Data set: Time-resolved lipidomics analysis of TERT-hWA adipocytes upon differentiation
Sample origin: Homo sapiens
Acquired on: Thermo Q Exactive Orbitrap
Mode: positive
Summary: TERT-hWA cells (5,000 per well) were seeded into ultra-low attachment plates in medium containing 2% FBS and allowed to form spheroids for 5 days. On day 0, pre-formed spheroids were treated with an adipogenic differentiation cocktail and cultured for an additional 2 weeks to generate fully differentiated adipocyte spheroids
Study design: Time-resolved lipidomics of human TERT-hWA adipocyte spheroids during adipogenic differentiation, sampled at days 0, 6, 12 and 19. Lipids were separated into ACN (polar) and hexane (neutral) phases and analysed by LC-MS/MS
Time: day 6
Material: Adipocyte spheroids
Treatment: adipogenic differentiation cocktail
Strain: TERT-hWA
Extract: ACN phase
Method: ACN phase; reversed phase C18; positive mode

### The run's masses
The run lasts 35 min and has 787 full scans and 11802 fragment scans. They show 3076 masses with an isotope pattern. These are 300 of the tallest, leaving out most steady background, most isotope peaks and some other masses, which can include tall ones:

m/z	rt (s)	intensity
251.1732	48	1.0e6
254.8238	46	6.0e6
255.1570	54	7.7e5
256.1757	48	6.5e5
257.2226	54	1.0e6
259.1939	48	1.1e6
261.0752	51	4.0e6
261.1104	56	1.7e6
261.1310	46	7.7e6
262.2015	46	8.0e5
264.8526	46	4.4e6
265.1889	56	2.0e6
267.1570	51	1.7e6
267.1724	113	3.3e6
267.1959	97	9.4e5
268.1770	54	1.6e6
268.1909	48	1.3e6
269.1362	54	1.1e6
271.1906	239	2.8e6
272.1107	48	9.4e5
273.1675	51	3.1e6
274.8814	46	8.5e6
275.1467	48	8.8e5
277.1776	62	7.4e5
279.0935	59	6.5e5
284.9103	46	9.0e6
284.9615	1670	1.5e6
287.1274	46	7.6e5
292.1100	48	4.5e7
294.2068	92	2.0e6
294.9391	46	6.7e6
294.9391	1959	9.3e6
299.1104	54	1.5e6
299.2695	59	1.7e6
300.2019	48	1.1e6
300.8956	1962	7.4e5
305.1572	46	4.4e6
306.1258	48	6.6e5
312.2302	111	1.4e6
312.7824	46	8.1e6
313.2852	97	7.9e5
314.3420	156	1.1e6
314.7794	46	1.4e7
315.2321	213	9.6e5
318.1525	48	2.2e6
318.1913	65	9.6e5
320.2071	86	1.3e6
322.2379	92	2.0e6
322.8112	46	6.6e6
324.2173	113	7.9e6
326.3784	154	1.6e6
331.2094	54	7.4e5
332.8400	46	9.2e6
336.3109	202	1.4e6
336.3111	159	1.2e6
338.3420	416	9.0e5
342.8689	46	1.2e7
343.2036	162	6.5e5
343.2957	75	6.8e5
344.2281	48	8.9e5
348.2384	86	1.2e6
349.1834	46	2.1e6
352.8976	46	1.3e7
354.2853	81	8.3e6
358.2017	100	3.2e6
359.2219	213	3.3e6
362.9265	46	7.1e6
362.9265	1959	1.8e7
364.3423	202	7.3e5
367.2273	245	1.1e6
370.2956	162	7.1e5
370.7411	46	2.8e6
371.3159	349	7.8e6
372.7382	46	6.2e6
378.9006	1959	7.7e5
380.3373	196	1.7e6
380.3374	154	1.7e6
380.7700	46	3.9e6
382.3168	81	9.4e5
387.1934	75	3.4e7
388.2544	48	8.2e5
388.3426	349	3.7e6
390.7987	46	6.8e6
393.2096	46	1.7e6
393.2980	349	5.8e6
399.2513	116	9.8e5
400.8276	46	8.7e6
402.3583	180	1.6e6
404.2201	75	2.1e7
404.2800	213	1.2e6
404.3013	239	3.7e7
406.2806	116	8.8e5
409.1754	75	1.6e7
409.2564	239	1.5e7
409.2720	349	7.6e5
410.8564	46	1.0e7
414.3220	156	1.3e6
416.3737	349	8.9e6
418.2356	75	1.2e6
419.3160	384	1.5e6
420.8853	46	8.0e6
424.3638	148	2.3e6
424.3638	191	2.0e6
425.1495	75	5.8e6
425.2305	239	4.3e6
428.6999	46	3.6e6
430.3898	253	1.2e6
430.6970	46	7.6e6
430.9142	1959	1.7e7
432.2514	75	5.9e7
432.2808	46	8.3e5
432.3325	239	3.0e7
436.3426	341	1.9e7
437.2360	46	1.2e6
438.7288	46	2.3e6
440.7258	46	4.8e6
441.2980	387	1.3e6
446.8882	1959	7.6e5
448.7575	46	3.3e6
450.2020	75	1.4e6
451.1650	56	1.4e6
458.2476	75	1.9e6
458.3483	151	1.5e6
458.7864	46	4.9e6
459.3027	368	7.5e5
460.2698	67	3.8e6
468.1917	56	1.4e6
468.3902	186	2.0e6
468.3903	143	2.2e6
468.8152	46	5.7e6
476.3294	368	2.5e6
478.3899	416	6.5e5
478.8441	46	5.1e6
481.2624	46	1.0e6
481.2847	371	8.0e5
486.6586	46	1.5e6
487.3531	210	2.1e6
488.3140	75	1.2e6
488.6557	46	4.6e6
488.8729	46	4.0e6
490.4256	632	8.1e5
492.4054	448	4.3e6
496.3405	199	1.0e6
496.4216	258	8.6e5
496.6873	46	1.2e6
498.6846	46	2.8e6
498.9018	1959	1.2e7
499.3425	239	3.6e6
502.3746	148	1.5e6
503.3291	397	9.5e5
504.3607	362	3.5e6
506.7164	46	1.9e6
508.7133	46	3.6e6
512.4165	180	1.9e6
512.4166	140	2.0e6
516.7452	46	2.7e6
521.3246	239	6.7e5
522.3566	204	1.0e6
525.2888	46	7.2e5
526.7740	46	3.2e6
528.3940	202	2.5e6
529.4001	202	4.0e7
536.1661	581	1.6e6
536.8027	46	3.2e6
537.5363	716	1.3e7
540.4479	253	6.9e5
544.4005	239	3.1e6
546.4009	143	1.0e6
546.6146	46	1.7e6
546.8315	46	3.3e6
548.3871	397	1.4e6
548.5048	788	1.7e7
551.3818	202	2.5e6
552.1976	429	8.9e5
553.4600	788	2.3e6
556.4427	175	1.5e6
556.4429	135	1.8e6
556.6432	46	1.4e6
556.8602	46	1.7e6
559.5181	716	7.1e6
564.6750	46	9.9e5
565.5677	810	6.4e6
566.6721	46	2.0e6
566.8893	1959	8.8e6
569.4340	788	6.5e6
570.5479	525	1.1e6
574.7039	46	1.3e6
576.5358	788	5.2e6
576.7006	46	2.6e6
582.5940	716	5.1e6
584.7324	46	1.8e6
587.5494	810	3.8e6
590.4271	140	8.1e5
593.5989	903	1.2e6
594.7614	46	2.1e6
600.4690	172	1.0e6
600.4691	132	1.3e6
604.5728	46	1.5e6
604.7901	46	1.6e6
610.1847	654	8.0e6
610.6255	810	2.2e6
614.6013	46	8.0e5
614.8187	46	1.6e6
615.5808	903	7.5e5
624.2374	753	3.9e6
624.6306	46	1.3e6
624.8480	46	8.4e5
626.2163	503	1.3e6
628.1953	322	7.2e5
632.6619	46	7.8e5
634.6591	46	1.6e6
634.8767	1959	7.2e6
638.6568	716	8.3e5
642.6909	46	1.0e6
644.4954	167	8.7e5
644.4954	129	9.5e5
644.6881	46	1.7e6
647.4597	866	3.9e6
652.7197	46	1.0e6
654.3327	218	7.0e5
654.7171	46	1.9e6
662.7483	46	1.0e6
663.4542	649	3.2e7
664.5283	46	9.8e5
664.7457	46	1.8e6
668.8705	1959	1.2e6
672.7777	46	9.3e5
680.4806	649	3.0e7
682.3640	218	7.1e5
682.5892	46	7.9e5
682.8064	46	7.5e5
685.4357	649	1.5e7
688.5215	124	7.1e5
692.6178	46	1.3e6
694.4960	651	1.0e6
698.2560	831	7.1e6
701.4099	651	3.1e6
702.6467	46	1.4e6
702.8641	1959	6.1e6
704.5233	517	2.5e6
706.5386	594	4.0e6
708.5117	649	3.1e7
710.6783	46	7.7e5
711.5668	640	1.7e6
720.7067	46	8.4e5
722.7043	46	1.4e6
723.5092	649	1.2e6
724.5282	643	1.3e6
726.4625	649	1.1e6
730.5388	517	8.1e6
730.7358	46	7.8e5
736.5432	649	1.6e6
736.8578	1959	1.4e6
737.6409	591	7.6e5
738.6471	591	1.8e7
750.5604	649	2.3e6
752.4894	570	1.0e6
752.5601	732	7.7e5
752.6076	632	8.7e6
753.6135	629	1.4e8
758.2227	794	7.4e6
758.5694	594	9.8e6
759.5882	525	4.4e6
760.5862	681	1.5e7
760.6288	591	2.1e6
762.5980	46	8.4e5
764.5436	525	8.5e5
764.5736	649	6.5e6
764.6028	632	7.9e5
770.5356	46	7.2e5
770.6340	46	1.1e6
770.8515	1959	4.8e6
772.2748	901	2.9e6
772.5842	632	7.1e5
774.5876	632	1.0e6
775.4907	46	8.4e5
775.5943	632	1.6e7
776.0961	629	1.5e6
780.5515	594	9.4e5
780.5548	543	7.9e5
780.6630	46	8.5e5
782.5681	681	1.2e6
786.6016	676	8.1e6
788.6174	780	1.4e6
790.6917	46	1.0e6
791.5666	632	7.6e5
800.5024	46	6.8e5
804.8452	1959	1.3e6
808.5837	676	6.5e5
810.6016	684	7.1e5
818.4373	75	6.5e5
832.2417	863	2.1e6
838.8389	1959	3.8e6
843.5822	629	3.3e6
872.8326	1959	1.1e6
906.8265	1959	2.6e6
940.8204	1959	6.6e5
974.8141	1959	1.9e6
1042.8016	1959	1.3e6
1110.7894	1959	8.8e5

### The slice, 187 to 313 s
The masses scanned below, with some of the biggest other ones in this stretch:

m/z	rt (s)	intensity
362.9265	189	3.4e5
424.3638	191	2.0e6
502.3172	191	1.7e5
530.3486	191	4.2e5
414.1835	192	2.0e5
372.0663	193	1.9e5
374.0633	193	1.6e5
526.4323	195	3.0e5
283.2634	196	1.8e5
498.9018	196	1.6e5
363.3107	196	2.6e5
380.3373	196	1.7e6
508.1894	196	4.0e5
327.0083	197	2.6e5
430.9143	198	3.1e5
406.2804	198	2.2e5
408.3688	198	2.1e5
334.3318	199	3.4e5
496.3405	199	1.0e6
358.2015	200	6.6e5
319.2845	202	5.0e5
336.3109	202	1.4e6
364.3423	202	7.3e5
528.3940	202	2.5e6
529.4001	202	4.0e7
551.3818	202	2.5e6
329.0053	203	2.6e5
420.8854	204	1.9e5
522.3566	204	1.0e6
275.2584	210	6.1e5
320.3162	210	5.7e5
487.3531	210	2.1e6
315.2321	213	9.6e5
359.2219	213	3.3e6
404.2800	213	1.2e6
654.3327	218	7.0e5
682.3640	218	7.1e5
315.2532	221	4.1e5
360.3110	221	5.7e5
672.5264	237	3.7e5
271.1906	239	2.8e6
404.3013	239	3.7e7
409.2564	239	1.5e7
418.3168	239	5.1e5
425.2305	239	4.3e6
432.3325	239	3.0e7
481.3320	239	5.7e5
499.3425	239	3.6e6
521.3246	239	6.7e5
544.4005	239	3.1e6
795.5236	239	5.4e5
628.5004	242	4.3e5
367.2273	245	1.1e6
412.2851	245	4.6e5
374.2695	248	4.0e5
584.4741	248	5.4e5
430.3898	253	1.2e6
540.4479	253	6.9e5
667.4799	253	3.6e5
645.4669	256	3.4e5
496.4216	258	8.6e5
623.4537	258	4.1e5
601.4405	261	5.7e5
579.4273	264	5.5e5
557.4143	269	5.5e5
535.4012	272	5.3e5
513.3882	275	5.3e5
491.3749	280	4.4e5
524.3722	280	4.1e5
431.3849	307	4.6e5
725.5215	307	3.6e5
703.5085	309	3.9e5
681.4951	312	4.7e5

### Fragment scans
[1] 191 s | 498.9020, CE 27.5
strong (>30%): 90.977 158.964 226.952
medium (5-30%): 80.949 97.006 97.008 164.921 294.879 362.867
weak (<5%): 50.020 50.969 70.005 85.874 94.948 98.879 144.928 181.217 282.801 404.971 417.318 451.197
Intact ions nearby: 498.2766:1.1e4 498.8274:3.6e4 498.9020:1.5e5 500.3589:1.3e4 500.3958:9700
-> Likely salt cluster ion.

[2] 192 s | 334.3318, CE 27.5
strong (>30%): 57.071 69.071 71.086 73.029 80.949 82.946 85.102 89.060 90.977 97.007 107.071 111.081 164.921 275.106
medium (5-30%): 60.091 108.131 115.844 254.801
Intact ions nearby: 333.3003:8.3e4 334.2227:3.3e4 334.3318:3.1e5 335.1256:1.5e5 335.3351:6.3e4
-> Low-mass fragments fit 111.081 C7H11O+, 107.071 C4H11O3+, 89.060 C4H9O2+. Commonly read as 89.060 (polyethylene glycol unit), though other structures fit.

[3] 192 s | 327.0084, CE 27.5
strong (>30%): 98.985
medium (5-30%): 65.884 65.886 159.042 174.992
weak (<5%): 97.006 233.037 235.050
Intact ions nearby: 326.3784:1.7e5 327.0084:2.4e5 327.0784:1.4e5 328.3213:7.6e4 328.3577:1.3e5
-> Tentative composition C9H19Cl3O4P+.

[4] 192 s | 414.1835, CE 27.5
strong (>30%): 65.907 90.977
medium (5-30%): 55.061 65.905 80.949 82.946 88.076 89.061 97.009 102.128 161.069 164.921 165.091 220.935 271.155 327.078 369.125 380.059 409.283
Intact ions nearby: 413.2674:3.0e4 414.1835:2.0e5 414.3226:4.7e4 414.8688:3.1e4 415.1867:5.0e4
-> Low-mass fragments fit 102.128 C6H16N+, 88.076 C4H10NO+.

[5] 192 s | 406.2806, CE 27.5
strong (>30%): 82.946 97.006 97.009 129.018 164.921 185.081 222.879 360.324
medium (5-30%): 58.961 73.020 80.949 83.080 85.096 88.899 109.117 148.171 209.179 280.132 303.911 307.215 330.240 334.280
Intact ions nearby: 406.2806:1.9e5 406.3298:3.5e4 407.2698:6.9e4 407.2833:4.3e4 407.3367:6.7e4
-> Tentative composition C20H40NO7+. The call may need more than this one scan. Some main peaks are unassigned, so the spectrum may be mixed.

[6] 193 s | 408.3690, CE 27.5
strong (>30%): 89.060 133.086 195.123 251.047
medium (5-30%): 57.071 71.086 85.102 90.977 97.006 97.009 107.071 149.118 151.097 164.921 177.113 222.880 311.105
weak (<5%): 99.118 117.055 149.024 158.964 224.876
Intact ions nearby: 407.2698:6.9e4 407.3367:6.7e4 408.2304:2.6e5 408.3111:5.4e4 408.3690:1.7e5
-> Tentative composition C22H50NO5+. The spectrum may be mixed.
Peak formulas, by exact mass:
m/z 195.123 C8H19O5+
m/z 151.097 C6H15O4+
m/z 149.118 C7H17O3+
m/z 117.055 C5H9O3+
m/z 107.071 C4H11O3+
m/z 99.118 C7H15+
m/z 85.102 C6H13+
m/z 71.086 C5H11+
m/z 57.071 C4H9+
Ranked candidates for C22H46O5 [M+NH4]+:
2-[2-[2-(2-tetradecoxyethoxy)ethoxy]ethoxy]ethanol, CCCCCCCCCCCCCCOCCOCCOCCOCCO (0.39)
CCCCCCCCCCCCC(C)OCCOCCOCCOCCO (in silico) (0.03)
something else (0.58)

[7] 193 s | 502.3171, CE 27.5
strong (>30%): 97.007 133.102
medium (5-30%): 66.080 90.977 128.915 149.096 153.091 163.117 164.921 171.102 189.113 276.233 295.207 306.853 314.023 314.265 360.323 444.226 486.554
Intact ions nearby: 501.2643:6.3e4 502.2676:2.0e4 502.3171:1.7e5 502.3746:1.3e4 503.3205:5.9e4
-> Tentatively CCCc1ccc(C2OC(C(O)CO)C3OC(c4ccc(CCC)cc4)OC(CCC)C3O2)cc1 (C29H40O6, [M+NH4]+).
Peak formulas, by exact mass:
m/z 276.233 C18H30NO+
m/z 189.113 C9H17O4+
m/z 171.102 C9H15O3+
m/z 153.091 C9H13O2+
m/z 149.096 C10H13O+
m/z 133.102 C10H13+
Ranked candidates for C29H40O6 [M+NH4]+:
CCCc1ccc(C2OC(C(O)CO)C3OC(c4ccc(CCC)cc4)OC(CCC)C3O2)cc1 (0.64)
something else (0.36)

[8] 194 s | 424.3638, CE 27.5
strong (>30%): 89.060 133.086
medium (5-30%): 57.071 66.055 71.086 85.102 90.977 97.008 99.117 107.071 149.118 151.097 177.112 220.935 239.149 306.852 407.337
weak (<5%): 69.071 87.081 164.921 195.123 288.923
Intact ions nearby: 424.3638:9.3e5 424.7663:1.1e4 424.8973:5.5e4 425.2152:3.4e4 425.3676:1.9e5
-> [M+NH4]+ of C22H46O6; a weak lead is Laureth-5, CCCCCCCCCCCCOCCOCCOCCOCCOCCO or something close to it. Likely class: Organooxygen compounds.
Peak formulas, by exact mass:
m/z 407.337 C22H47O6+
m/z 239.149 C10H23O6+
m/z 195.123 C8H19O5+
m/z 151.097 C6H15O4+
m/z 149.118 C7H17O3+
m/z 107.071 C4H11O3+
m/z 99.117 C7H15+
m/z 85.102 C6H13+
m/z 71.086 C5H11+
m/z 69.071 C5H9+
m/z 57.071 C4H9+

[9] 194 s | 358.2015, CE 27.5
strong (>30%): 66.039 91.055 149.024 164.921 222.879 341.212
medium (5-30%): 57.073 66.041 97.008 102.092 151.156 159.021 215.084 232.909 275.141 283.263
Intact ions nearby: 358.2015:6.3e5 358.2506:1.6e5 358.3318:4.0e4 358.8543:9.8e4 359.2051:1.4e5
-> Tentative composition C21H28NO4+. The call may need more than this one scan. Some main peaks are unassigned, so the spectrum may be mixed.

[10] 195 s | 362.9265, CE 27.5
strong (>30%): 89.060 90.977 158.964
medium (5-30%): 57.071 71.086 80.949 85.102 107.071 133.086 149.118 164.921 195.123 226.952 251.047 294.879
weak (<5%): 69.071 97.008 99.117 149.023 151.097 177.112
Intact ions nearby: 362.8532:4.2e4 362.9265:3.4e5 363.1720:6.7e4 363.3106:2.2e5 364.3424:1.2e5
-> Likely salt cluster ion. The spectrum may be mixed.

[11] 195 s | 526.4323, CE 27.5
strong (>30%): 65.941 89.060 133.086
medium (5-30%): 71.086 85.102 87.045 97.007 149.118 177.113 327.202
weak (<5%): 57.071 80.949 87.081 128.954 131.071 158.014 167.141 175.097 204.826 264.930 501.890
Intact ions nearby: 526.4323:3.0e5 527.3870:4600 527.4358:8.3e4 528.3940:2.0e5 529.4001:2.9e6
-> Ion C27H60NO8+, likely [M+NH4]+ of C27H56O8; structure open. Likely class: Organooxygen compounds.
Peak formulas, by exact mass:
m/z 327.202 C14H31O8+
m/z 175.097 C8H15O4+
m/z 149.118 C7H17O3+
m/z 131.071 C6H11O3+
m/z 87.081 C5H11O+
m/z 87.045 C4H7O2+
m/z 85.102 C6H13+
m/z 71.086 C5H11+
m/z 57.071 C4H9+
Ranked candidates for C27H56O8 [M+NH4]+:
CCCCCCCCCCCCCOCCOCCOCCOCCOCCOCCOCCO (0.27)
CC(C)CCCCCCCCCCOCCOCCOCCOCCOCCOCCOCCO (0.07)
CCCCCCCCCCCC(C)OCCOCCOCCOCCOCCOCCOCCO (in silico) (0.04)
something else (0.62)

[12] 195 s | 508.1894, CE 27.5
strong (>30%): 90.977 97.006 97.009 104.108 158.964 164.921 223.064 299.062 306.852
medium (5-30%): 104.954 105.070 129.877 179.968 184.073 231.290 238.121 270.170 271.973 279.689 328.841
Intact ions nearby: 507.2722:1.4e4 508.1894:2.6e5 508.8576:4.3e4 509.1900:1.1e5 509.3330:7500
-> Low-mass fragments fit 105.070 C8H9+, 104.108 C5H14NO+. Commonly read as 104.108 (choline), though other structures fit.

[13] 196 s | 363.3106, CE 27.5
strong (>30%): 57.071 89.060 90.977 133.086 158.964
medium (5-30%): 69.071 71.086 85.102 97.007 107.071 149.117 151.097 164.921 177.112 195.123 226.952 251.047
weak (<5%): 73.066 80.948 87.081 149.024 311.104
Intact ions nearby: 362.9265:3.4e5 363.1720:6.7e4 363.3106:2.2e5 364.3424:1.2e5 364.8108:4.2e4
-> [M+H]+ of C20H42O5; a weak lead is 3,6,9,12-Tetraoxatetracosan-1-ol, CCCCCCCCCCCCOCCOCCOCCOCCO or something close to it. Likely class: Organooxygen compounds. The spectrum may be mixed.
Peak formulas, by exact mass:
m/z 195.123 C8H19O5+
m/z 151.097 C6H15O4+
m/z 149.117 C7H17O3+
m/z 107.071 C4H11O3+
m/z 85.102 C6H13+
m/z 71.086 C5H11+
m/z 69.071 C5H9+
m/z 57.071 C4H9+

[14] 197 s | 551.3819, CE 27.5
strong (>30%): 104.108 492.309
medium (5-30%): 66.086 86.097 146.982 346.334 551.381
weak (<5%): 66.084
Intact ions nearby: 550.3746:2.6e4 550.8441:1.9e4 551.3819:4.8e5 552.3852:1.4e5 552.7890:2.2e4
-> Losses from the precursor: C3H9N to 492.309. Low-mass fragments fit 104.108 C5H14NO+, 86.097 C5H12N+. Commonly read as 104.108 (choline), though other structures fit.

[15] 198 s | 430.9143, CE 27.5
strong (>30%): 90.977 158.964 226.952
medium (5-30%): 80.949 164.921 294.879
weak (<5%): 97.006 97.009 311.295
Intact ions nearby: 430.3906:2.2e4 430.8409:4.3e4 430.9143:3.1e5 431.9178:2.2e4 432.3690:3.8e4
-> Likely salt cluster ion.

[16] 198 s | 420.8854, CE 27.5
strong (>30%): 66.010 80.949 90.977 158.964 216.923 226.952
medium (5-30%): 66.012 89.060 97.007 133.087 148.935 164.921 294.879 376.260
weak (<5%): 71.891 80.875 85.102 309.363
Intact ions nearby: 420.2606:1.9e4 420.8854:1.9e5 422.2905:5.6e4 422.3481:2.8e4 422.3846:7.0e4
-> Likely inorganic or metal-containing ion.

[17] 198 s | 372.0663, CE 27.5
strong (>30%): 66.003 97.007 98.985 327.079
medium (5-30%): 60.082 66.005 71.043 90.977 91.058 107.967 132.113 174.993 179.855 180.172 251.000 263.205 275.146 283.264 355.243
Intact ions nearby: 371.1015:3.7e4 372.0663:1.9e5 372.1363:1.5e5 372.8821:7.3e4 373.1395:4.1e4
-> Likely inorganic or metal-containing ion. This scan alone may not settle the call. The spectrum may be mixed.

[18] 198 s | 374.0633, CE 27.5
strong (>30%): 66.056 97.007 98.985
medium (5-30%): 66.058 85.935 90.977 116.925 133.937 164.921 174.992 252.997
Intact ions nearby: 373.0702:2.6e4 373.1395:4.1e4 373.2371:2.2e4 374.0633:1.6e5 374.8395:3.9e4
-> Likely inorganic or metal-containing ion. This scan alone may not settle the call.

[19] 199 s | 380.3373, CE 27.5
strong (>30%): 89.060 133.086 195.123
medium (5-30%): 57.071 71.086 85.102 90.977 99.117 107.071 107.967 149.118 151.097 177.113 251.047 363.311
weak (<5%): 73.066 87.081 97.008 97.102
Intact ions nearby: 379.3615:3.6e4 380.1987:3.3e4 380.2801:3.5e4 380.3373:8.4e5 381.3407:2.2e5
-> Appears at about the same time as scan 13, and together they fit one molecule, C20H42O5, as [M+H]+ there and [M+NH4]+ here. Likely 3,6,9,12-Tetraoxatetracosan-1-ol, CCCCCCCCCCCCOCCOCCOCCOCCO or a close isomer (C20H42O5, [M+NH4]+). Likely class: Organooxygen compounds.
Peak formulas, by exact mass:
m/z 363.311 C20H43O5+
m/z 195.123 C8H19O5+
m/z 151.097 C6H15O4+
m/z 149.118 C7H17O3+
m/z 107.071 C4H11O3+
m/z 99.117 C7H15+
m/z 97.102 C7H13+
m/z 85.102 C6H13+
m/z 71.086 C5H11+
m/z 57.071 C4H9+

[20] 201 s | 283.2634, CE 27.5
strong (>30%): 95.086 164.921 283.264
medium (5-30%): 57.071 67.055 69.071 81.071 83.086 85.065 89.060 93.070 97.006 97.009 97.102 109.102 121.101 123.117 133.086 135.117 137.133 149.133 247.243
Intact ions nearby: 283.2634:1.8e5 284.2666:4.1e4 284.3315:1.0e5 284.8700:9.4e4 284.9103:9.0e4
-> Ion C18H35O2+, likely [M+H]+ of C18H34O2; structure open.
Peak formulas, by exact mass:
m/z 283.264 C18H35O2+ precursor
m/z 247.243 C18H31+
m/z 149.133 C11H17+
m/z 137.133 C10H17+
m/z 135.117 C10H15+
m/z 123.117 C9H15+
m/z 121.101 C9H13+
m/z 109.102 C8H13+
m/z 97.102 C7H13+
m/z 95.086 C7H11+
m/z 93.070 C7H9+
m/z 85.065 C5H9O+
m/z 83.086 C6H11+
m/z 81.071 C6H9+
m/z 69.071 C5H9+
m/z 67.055 C5H7+
m/z 57.071 C4H9+

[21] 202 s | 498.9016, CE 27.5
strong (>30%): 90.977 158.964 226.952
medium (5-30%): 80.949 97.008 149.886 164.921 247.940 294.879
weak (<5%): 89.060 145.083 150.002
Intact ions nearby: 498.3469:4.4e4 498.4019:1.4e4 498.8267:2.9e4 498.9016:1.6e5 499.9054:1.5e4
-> Likely salt cluster ion.

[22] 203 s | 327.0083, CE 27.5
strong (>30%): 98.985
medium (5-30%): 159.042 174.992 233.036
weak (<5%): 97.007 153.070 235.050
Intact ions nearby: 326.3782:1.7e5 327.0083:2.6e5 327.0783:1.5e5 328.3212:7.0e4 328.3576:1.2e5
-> Tentative composition C9H19Cl3O4P+.

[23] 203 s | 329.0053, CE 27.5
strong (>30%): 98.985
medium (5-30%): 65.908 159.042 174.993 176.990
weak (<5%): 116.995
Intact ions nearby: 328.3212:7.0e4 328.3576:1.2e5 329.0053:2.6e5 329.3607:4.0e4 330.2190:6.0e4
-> Tentative composition C9H19Cl3O4P+. The selected precursor is its M+2 isotope peak.

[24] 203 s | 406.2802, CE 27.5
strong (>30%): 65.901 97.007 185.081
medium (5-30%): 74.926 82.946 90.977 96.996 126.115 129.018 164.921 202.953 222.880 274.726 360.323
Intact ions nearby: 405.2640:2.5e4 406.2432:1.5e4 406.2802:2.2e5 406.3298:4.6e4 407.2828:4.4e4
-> Tentative composition C20H40NO7+. The call may need more than this one scan. Some main peaks are unassigned, so the spectrum may be mixed.

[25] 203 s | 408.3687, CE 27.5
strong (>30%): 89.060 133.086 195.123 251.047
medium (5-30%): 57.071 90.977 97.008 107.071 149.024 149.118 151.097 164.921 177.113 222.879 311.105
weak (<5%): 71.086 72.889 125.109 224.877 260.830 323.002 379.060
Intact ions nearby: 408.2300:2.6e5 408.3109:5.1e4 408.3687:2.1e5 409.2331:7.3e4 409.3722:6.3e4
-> Tentative composition C22H50NO5+. The spectrum may be mixed.
Peak formulas, by exact mass:
m/z 195.123 C8H19O5+
m/z 151.097 C6H15O4+
m/z 149.118 C7H17O3+
m/z 107.071 C4H11O3+
m/z 71.086 C5H11+
m/z 57.071 C4H9+
Ranked candidates for C22H46O5 [M+NH4]+:
2-[2-[2-(2-tetradecoxyethoxy)ethoxy]ethoxy]ethanol, CCCCCCCCCCCCCCOCCOCCOCCOCCO (0.39)
CCCCCCCCCCCCC(C)OCCOCCOCCOCCO (in silico) (0.03)
something else (0.58)

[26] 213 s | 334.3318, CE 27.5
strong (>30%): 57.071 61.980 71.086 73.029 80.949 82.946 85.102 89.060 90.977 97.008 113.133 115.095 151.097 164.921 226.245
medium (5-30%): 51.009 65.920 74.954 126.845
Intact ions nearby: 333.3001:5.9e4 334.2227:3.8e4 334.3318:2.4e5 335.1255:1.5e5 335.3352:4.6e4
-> Tentative composition C19H44NO3+. This scan alone may not settle the call. Some main peaks are unassigned, so the spectrum may be mixed.

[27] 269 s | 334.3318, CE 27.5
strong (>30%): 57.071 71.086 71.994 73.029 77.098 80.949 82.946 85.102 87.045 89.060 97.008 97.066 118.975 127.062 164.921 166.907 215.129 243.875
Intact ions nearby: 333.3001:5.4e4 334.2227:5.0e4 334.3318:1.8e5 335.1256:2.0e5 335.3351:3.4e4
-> Tentative composition C19H44NO3+. This scan alone may not settle the call.

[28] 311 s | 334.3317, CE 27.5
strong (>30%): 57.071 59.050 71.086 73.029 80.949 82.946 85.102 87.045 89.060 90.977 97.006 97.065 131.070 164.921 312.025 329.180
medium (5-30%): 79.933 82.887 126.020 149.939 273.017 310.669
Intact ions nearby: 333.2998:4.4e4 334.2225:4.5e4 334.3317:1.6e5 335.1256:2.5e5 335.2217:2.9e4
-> Composition C19H44NO3+; not identified further. Another ion of the same compound would help confirm this. Some main peaks are unassigned, so the spectrum may be mixed.

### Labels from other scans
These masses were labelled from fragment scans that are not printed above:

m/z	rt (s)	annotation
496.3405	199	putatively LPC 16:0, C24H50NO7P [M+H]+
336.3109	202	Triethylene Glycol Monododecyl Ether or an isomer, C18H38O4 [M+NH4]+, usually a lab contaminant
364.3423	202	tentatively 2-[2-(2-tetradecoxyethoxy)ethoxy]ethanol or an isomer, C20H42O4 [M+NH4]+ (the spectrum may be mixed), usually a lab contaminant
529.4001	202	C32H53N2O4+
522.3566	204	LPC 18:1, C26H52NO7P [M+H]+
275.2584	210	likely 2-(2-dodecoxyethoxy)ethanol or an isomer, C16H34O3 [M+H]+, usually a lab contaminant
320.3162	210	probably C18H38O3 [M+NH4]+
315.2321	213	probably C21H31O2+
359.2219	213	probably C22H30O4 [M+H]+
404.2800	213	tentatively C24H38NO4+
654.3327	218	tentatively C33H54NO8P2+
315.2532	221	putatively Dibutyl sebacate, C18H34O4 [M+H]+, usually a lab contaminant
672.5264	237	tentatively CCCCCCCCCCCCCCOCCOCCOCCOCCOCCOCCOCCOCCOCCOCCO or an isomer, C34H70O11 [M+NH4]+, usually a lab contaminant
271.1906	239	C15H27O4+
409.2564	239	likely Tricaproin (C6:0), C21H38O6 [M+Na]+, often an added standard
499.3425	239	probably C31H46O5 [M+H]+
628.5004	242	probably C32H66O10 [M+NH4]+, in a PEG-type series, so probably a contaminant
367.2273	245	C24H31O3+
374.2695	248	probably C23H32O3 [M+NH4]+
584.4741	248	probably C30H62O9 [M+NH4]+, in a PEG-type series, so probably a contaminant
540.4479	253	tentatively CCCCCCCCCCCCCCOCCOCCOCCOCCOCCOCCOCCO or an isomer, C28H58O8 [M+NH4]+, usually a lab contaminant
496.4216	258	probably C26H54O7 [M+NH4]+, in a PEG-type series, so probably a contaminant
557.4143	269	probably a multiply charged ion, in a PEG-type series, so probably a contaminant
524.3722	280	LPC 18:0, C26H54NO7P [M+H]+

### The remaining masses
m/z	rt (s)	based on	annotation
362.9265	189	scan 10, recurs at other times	probably a salt cluster ion (perhaps background, or a peak's tail)
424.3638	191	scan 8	tentatively Laureth-5 or an isomer, C22H46O6 [M+NH4]+, usually a lab contaminant
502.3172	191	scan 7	tentatively CCCc1ccc(C2OC(C(O)CO)C3OC(c4ccc(CCC)cc4)OC(CCC)C3O2)cc1, C29H40O6 [M+NH4]+
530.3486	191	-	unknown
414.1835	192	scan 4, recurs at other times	unknown (perhaps background, or a peak's tail)
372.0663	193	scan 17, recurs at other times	probably an inorganic or metal-containing ion (perhaps background, or a peak's tail)
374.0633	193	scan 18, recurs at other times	probably an inorganic or metal-containing ion (perhaps background, or a peak's tail)
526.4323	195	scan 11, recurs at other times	probably C27H56O8 [M+NH4]+ (perhaps background, or a peak's tail)
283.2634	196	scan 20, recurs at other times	probably C18H34O2 [M+H]+ (perhaps background, or a peak's tail)
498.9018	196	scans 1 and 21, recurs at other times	probably a salt cluster ion (perhaps background, or a peak's tail)
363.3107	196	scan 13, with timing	probably [M+H]+ of the molecule that gives 380.3373 (likely 3,6,9,12-Tetraoxatetracosan-1-ol or an isomer), usually a lab contaminant
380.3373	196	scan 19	likely 3,6,9,12-Tetraoxatetracosan-1-ol or an isomer, C20H42O5 [M+NH4]+, usually a lab contaminant
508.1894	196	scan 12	unknown
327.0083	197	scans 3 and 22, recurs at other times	tentatively C9H19Cl3O4P+ (perhaps background, or a peak's tail)
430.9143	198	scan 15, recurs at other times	probably a salt cluster ion (perhaps background, or a peak's tail)
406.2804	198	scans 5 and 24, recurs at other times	tentatively C20H40NO7+ (the spectrum may be mixed) (perhaps background, or a peak's tail)
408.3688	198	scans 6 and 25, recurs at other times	tentatively C22H50NO5+ (the spectrum may be mixed) (perhaps background, or a peak's tail)
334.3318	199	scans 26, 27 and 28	tentatively C19H44NO3+ (the spectrum may be mixed)
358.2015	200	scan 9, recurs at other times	tentatively C21H28NO4+ (the spectrum may be mixed) (perhaps background, or a peak's tail)
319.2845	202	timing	probably [M+H]+ of the molecule that gives 336.3109 (Triethylene Glycol Monododecyl Ether or an isomer), usually a lab contaminant
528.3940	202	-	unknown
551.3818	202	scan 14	unknown
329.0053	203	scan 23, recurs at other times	perhaps an isotope peak of C9H19Cl3O4P+ (perhaps background, or a peak's tail)
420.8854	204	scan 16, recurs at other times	probably an inorganic or metal-containing ion (perhaps background, or a peak's tail)
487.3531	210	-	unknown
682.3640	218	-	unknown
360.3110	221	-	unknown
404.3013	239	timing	probably [M+NH4]+ of the molecule that gives 409.2564 (likely Tricaproin (C6:0)), often an added standard
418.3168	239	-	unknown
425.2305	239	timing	probably [M+K]+ of the molecule that gives 409.2564 (likely Tricaproin (C6:0)), often an added standard
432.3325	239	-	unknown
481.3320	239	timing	probably [M+H-H2O]+ of the molecule that gives 499.3425 (C31H46O5)
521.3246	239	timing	probably [M+Na]+ of the molecule that gives 499.3425 (C31H46O5)
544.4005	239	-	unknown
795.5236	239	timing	probably [2M+Na]+ of the molecule that gives 409.2564 (likely Tricaproin (C6:0)), often an added standard
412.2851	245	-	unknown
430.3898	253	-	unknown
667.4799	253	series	probably an ethoxylated polymer, one of a series 44.026 Da apart in neutral mass
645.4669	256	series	probably an ethoxylated polymer, one of a series 44.026 Da apart in neutral mass
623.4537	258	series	probably an ethoxylated polymer, one of a series 44.026 Da apart in neutral mass
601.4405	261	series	probably an ethoxylated polymer, one of a series 44.026 Da apart in neutral mass
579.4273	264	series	probably an ethoxylated polymer, one of a series 44.026 Da apart in neutral mass
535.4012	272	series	probably an ethoxylated polymer, one of a series 44.026 Da apart in neutral mass
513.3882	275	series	probably an ethoxylated polymer, one of a series 44.026 Da apart in neutral mass
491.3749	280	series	probably an ethoxylated polymer, one of a series 44.026 Da apart in neutral mass
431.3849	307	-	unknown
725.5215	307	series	probably an ethoxylated polymer, one of a series 44.026 Da apart in neutral mass
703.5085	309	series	probably an ethoxylated polymer, one of a series 44.026 Da apart in neutral mass
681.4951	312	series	probably an ethoxylated polymer, one of a series 44.026 Da apart in neutral mass

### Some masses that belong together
- At 196 s, 2 masses probably come from one molecule, likely 3,6,9,12-Tetraoxatetracosan-1-ol or an isomer (C20H42O5), usually a lab contaminant: 380.3373 [M+NH4]+ and 363.3107 [M+H]+.
- At 202 s, 2 masses probably come from one molecule, Triethylene Glycol Monododecyl Ether or an isomer (C18H38O4), usually a lab contaminant: 336.3109 [M+NH4]+ and 319.2845 [M+H]+.
- At 239 s, 4 masses probably come from one molecule, likely Tricaproin (C6:0) (C21H38O6), often an added standard: 409.2564 [M+Na]+, 404.3013 [M+NH4]+, 425.2305 [M+K]+ and 795.5236 [2M+Na]+.
- At 239 s, 3 masses probably come from one molecule, C31H46O5: 499.3425 [M+H]+, 521.3246 [M+Na]+ and 481.3320 [M+H-H2O]+.